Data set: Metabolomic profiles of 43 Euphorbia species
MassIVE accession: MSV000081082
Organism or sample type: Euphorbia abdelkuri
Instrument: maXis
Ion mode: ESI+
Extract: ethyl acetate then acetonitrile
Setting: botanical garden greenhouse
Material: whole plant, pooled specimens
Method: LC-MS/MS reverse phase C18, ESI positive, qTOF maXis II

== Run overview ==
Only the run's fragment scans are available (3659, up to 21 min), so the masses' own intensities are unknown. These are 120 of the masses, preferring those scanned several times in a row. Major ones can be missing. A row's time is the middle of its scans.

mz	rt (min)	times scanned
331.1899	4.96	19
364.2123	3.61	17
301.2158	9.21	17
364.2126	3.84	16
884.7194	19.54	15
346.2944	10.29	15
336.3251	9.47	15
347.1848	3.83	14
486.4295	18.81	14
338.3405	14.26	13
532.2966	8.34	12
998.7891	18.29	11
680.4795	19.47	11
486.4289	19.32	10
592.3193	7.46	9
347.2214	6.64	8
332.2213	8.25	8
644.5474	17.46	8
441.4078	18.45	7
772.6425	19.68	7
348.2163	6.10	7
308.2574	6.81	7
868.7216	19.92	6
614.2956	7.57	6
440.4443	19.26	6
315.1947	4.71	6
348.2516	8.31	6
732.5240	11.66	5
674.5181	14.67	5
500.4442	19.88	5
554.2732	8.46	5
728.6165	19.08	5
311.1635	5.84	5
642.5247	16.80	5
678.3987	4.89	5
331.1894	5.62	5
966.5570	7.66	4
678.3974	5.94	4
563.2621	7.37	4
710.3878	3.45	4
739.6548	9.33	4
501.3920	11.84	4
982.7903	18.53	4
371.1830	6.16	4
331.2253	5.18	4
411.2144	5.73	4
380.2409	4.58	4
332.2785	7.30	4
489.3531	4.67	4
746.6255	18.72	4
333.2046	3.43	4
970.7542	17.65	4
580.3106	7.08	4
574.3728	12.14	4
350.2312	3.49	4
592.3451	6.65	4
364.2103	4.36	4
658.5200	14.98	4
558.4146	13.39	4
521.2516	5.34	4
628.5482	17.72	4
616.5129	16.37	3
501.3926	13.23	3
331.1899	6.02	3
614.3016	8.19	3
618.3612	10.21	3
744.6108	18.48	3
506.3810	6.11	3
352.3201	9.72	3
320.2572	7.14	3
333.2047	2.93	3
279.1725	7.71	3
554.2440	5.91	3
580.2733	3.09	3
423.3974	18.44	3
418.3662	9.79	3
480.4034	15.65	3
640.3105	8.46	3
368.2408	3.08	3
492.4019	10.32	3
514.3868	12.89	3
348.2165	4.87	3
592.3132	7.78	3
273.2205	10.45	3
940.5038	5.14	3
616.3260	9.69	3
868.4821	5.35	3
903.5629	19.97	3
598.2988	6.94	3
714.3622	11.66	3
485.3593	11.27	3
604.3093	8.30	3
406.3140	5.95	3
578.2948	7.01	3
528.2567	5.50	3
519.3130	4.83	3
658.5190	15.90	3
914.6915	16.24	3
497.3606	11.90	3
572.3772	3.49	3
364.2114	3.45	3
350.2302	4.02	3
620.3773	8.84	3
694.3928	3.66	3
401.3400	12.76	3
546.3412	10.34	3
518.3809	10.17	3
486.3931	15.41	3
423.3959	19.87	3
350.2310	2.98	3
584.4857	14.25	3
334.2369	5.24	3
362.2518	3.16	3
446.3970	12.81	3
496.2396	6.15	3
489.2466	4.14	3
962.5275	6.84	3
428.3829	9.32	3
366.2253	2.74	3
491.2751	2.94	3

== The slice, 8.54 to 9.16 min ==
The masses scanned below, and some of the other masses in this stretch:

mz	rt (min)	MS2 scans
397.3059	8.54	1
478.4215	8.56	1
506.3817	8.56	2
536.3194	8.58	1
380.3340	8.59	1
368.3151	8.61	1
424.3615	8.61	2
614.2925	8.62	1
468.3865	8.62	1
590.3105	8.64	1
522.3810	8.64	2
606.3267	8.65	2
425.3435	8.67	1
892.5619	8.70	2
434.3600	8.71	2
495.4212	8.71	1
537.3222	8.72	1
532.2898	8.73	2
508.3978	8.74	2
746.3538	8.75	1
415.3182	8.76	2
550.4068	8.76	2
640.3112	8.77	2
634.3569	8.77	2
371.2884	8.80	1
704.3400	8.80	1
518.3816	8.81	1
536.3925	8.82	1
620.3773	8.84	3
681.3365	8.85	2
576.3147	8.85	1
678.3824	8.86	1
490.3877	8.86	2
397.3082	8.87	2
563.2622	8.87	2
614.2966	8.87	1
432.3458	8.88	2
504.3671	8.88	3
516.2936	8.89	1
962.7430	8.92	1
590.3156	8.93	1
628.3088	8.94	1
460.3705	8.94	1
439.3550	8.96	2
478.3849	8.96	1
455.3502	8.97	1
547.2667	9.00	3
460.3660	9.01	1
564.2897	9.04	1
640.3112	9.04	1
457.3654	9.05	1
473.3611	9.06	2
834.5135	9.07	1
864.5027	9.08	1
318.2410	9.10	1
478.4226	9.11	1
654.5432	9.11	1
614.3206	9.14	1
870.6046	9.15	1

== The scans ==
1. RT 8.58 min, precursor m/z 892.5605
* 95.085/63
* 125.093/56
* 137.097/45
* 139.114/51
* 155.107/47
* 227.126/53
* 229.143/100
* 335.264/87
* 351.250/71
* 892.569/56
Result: Small ions: 95.085 C7H11+.

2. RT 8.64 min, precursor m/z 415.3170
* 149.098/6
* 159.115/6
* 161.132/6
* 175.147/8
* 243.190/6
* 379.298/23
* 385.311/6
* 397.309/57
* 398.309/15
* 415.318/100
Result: Tentative formulas, best first: C27H43O3+ 0.77. Under C27H43O3+: fragment formulas: 397.309 C27H41O2+, 379.298 C27H39O+, 175.147 C13H19+.

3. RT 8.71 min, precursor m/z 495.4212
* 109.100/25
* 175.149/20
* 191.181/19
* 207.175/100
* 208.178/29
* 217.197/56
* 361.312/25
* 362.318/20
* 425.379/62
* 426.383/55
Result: Small ions: 109.100 C8H13+.

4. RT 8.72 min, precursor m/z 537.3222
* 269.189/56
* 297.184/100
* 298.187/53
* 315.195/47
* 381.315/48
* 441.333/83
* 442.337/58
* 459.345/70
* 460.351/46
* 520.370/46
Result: Unknown.

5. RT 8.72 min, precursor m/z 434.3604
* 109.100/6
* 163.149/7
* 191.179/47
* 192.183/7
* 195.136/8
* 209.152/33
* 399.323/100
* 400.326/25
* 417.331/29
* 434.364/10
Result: Likely formula C27H44O3 ([M+NH4]+, ion C27H48NO3+). Confidence 0.99.
Peak formulas, by exact mass:
- 109.100 C8H13+
- 195.136 C12H19O2+
- 209.152 C13H21O2+
- 399.323 C27H43O2+ (loss of H2O + NH3)
- 434.364 precursor

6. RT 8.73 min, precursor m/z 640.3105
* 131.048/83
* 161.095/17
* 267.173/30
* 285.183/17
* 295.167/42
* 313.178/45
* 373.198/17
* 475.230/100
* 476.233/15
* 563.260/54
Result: Likely formula C35H42O10 ([M+NH4]+, ion C35H46NO10+). Confidence 0.99.
Peak formulas, by exact mass:
- 131.048 C9H7O+
- 161.095 C11H13O+
- 267.173 C19H23O+
- 285.183 C19H25O2+
- 295.167 C20H23O2+
- 313.178 C20H25O3+
- 373.198 C22H29O5+
- 475.230 C26H35O8+
- 563.260 C33H39O8+ (loss of C2H7NO2)

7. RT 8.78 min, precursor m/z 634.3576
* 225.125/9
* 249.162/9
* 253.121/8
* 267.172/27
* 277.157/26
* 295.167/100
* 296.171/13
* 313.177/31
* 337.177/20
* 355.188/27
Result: Likely formula C34H48O10 ([M+NH4]+, ion C34H52NO10+). Confidence 0.92. Likely class: Prenol lipids.
Peak formulas, by exact mass:
- 225.125 C16H17O+
- 249.162 C19H21+
- 253.121 C17H17O2+
- 267.172 C19H23O+
- 277.157 C20H21O+
- 295.167 C20H23O2+
- 313.177 C20H25O3+
- 337.177 C22H25O3+
- 355.188 C22H27O4+

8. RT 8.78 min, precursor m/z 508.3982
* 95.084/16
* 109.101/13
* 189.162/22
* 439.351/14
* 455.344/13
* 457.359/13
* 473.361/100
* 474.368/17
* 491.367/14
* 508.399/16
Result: Likely formula C30H50O5 ([M+NH4]+, ion C30H54NO5+). Confidence 0.97.
Peak formulas, by exact mass:
- 95.084 C7H11+
- 109.101 C8H13+
- 189.162 C14H21+
- 473.361 C30H49O4+ (loss of H2O + NH3)
- 474.368 C30H50O4+•
- 508.399 precursor

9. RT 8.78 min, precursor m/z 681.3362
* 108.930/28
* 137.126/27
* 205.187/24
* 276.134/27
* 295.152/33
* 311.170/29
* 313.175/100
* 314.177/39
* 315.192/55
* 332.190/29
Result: Tentative composition C37H49N2O10+. Another ion of the same compound would help confirm this.

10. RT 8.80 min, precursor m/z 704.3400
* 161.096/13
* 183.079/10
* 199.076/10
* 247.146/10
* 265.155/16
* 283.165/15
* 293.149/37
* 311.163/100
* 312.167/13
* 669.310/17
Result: No annotation.

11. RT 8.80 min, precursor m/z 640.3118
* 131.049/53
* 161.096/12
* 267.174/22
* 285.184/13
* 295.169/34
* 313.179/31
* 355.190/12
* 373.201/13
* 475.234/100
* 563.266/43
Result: The ion is C35H46NO10+. Confidence 0.99.
Peak formulas, by exact mass:
- 131.049 C9H7O+
- 285.184 C19H25O2+
- 295.169 C20H23O2+
- 313.179 C23H23N+•
- 355.190 C22H27O4+
- 373.201 C25H27NO2+•
- 475.234 C29H33NO5+•

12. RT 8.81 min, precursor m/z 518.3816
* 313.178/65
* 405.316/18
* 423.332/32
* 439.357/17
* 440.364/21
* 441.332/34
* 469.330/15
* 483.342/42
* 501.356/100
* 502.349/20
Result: The ion is C31H52NO5+. Confidence 0.98.
Peak formulas, by exact mass:
- 423.332 C25H45NO4+•
- 440.364 C30H48O2+•
- 441.332 C29H45O3+ (loss of C2H7NO2)
- 469.330 C30H45O4+
- 483.342 C31H47O4+ (loss of H2O + NH3)
- 501.356 C31H49O5+ (loss of NH3)
- 502.349 C30H48NO5+ (loss of CH4)

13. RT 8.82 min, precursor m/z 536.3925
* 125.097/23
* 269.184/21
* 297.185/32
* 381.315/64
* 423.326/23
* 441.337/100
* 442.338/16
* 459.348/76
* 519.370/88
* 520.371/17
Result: Tentative composition C31H54NO6+. Another ion of the same compound would help confirm this.

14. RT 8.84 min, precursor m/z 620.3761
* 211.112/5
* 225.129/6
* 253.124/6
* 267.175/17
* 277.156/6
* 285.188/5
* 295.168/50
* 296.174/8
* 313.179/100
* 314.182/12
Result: Tentative composition C34H54NO9+. Confidence 0.80.
Peak formulas, by exact mass:
- 277.156 C20H21O+
- 295.168 C20H23O2+
- 313.179 C23H23N+•

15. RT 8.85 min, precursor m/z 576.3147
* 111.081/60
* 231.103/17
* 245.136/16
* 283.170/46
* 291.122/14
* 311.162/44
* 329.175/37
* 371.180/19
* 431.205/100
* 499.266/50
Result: No confident match or formula.

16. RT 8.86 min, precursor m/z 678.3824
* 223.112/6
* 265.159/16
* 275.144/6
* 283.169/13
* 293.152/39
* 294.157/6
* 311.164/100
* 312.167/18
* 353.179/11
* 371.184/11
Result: Tentative composition C36H56NO11+. Confidence 0.77.
Peak formulas, by exact mass:
- 283.169 C19H23O2+
- 293.152 C20H21O2+
- 311.164 C23H21N+•
- 353.179 C15H29O9+
- 371.184 C22H27O5+

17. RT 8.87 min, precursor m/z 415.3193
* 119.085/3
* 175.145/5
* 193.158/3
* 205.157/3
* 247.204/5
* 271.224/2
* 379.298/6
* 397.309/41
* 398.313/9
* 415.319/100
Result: The ion is C27H43O3+. Confidence 1.00.
Peak formulas, by exact mass:
- 119.085 C9H11+
- 193.158 C13H21O+
- 205.157 C14H21O+
- 247.204 C17H27O+
- 271.224 C16H31O3+
- 379.298 C27H39O+ (loss of 2 H2O)
- 397.309 C27H41O2+ (loss of H2O)
- 415.319 precursor

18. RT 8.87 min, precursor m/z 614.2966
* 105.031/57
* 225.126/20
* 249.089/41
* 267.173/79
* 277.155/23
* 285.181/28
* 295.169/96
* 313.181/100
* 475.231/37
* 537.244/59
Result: The ion is C33H44NO10+. Confidence 0.92.
Peak formulas, by exact mass:
- 225.126 C16H17O+
- 249.089 C17H13O2+
- 267.173 C19H23O+
- 313.181 C23H23N+•
- 475.231 C26H35O8+
- 537.244 C31H37O8+ (loss of C2H7NO2)

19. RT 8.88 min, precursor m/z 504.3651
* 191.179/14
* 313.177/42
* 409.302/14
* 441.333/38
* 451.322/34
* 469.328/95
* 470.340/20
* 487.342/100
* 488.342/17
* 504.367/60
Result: Tentative composition C30H50NO5+.

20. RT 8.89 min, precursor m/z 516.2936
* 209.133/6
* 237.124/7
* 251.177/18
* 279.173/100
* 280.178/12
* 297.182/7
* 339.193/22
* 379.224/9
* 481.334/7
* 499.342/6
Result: Likely formula C29H38O7 ([M+NH4]+, ion C29H42NO7+). Confidence 0.95.
Peak formulas, by exact mass:
- 251.177 C19H23+
- 279.173 C20H23O+
- 297.182 C20H25O2+
- 339.193 C22H27O3+
- 379.224 C25H31O3+

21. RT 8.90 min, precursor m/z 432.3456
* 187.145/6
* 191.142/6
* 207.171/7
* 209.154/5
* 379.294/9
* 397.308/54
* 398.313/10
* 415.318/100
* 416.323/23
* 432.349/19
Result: The ion is C27H46NO3+. Another ion of the same compound would help confirm this. Confidence 0.92.
Peak formulas, by exact mass:
- 191.142 C13H19O+
- 397.308 C27H41O2+ (loss of H2O + NH3)
- 415.318 C27H43O3+ (loss of NH3)
- 432.349 precursor

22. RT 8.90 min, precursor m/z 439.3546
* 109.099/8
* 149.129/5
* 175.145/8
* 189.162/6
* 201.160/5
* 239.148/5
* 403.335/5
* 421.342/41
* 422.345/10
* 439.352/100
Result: Tentative composition C30H47O2+. Possibly formed in the source.

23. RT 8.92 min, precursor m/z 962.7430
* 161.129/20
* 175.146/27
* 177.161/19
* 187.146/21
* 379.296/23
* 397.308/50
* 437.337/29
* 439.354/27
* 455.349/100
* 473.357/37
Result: No annotation.

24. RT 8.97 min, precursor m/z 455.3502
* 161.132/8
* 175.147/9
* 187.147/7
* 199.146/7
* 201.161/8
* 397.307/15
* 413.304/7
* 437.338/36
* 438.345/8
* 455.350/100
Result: The ion is C30H47O3+. Confidence 0.99.
Peak formulas, by exact mass:
- 161.132 C12H17+
- 175.147 C13H19+
- 187.147 C14H19+
- 199.146 C15H19+
- 397.307 C27H41O2+ (loss of C3H6O)
- 413.304 C27H41O3+ (loss of C3H6)
- 437.338 C30H45O2+ (loss of H2O)
- 438.345 C30H46O2+•
- 455.350 precursor

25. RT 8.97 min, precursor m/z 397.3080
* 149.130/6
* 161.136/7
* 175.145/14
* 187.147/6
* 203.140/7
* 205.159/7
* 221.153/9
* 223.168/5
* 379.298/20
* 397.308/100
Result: Tentative composition C27H41O2+. Possibly formed in the source.

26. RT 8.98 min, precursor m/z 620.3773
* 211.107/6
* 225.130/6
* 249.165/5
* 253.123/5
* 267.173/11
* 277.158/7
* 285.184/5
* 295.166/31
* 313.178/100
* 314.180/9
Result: Likely formula C34H50O9 ([M+NH4]+, ion C34H54NO9+). Confidence 0.71.
Peak formulas, by exact mass:
- 267.173 C19H23O+
- 285.184 C19H25O2+
- 295.166 C20H23O2+
- 313.178 C20H25O3+

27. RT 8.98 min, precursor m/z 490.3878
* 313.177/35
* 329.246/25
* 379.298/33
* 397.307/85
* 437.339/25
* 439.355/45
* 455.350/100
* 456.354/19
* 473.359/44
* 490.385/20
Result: Tentative composition C30H52NO4+. Confidence 0.75.
Peak formulas, by exact mass:
- 329.246 C22H33O2+
- 379.298 C27H39O+
- 397.307 C27H41O2+
- 437.339 C30H45O2+ (loss of 2 H2O + NH3)
- 455.350 C30H47O3+ (loss of H2O + NH3)
- 473.359 C30H49O4+ (loss of NH3)
- 490.385 precursor

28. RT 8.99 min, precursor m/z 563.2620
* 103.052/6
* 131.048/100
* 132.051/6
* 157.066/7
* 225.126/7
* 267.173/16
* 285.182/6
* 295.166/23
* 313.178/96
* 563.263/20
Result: The ion is C33H39O8+. Confidence 0.94.
Peak formulas, by exact mass:
- 131.048 C9H7O+
- 225.126 C16H17O+
- 267.173 C19H23O+
- 295.166 C20H23O2+
- 313.178 C20H25O3+
- 563.263 precursor

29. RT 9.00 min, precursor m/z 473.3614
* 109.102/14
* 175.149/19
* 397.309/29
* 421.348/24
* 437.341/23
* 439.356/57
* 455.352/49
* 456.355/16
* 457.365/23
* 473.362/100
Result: Unassigned.

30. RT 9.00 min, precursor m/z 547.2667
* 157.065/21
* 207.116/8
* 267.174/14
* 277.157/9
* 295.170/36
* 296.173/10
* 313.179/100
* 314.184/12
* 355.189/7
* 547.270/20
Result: Tentative formulas, best first: C28H44NaO7S+ 0.24.

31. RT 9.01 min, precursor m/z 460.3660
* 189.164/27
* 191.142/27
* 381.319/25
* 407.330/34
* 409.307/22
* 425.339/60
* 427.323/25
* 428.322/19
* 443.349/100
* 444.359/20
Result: No annotation.

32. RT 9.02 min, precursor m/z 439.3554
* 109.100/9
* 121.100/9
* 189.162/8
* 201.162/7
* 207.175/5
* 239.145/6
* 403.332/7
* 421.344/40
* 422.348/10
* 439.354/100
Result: The ion is C30H47O2+. Confidence 0.99.
Peak formulas, by exact mass:
- 109.100 C8H13+
- 189.162 C14H21+
- 201.162 C15H21+
- 403.332 C30H43+ (loss of 2 H2O)
- 421.344 C30H45O+ (loss of H2O)
- 439.354 precursor

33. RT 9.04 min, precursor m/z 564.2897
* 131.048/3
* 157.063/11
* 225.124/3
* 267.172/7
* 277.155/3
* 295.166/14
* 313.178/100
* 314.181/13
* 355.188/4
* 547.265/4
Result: Tentative composition C33H42NO7+. Confidence 0.61.
Peak formulas, by exact mass:
- 157.063 C11H9O+
- 267.172 C19H23O+
- 295.166 C20H23O2+
- 313.178 C20H25O3+

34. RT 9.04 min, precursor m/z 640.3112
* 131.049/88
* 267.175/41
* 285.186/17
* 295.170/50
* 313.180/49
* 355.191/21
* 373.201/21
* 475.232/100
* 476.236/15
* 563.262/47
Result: The ion is C35H46NO10+. Confidence 0.99.
Peak formulas, by exact mass:
- 131.049 C9H7O+
- 313.180 C23H23N+•
- 355.191 C25H25NO+•
- 373.201 C25H27NO2+•
- 475.232 C29H33NO5+•
- 563.262 C33H39O8+ (loss of C2H7NO2)

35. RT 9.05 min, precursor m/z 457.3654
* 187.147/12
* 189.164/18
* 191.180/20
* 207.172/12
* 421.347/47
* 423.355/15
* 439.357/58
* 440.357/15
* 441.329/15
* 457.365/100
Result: Tentative composition C30H49O3+. Possibly formed in the source.

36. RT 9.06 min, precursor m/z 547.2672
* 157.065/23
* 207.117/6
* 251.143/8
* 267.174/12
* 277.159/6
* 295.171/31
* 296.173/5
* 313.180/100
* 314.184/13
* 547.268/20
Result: Tentative formulas, best first: C28H44NaO7S+ 0.15.

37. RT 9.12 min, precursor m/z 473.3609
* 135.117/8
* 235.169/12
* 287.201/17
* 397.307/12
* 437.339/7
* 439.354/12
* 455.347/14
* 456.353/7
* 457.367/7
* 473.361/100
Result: The ion is C30H49O4+.

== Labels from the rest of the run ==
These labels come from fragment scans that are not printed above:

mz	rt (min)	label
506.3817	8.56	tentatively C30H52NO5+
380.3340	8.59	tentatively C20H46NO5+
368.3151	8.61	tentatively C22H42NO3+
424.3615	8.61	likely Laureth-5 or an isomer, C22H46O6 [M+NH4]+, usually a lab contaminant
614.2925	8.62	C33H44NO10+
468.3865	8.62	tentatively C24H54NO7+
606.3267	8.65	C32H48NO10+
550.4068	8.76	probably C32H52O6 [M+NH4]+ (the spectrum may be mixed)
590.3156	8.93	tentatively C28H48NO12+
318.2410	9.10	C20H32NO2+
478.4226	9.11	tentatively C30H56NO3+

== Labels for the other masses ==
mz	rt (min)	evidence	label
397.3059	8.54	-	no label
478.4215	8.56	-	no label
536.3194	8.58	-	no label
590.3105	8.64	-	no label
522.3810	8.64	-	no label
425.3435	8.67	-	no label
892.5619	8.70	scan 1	no label
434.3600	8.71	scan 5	probably C27H44O3 [M+NH4]+
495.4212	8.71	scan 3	no label
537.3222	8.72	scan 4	no label
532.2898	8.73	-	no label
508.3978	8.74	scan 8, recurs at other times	probably C30H50O5 [M+NH4]+ (perhaps background, or a peak's tail)
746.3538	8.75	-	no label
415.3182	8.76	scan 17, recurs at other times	C27H43O3+ (perhaps background, or a peak's tail)
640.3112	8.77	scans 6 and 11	probably C35H42O10 [M+NH4]+
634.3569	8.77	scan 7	probably C34H48O10 [M+NH4]+
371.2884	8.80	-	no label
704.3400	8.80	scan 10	no label
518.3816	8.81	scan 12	C31H52NO5+
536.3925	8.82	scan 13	tentatively C31H54NO6+
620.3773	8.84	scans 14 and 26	probably C34H50O9 [M+NH4]+
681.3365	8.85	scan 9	tentatively C37H49N2O10+
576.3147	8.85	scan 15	no label
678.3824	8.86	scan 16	tentatively C36H56NO11+
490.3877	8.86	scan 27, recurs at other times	tentatively C30H52NO4+ (perhaps background, or a peak's tail)
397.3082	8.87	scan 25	tentatively C27H41O2+
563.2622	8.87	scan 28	C33H39O8+
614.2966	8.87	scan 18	C33H44NO10+
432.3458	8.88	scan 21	probably C27H46NO3+
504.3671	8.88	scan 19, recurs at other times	tentatively C30H50NO5+ (perhaps background, or a peak's tail)
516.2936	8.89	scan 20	probably C29H38O7 [M+NH4]+
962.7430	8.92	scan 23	no label
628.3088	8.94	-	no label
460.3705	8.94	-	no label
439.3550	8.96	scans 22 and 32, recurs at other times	tentatively C30H47O2+ (perhaps background, or a peak's tail)
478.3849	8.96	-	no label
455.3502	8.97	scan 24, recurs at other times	C30H47O3+ (perhaps background, or a peak's tail)
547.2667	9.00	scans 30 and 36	no label
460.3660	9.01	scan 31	no label
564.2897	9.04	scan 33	tentatively C33H42NO7+
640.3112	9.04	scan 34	C35H46NO10+
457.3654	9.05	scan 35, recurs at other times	tentatively C30H49O3+ (perhaps background, or a peak's tail)
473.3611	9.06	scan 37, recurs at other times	probably C30H49O4+ (perhaps background, or a peak's tail)
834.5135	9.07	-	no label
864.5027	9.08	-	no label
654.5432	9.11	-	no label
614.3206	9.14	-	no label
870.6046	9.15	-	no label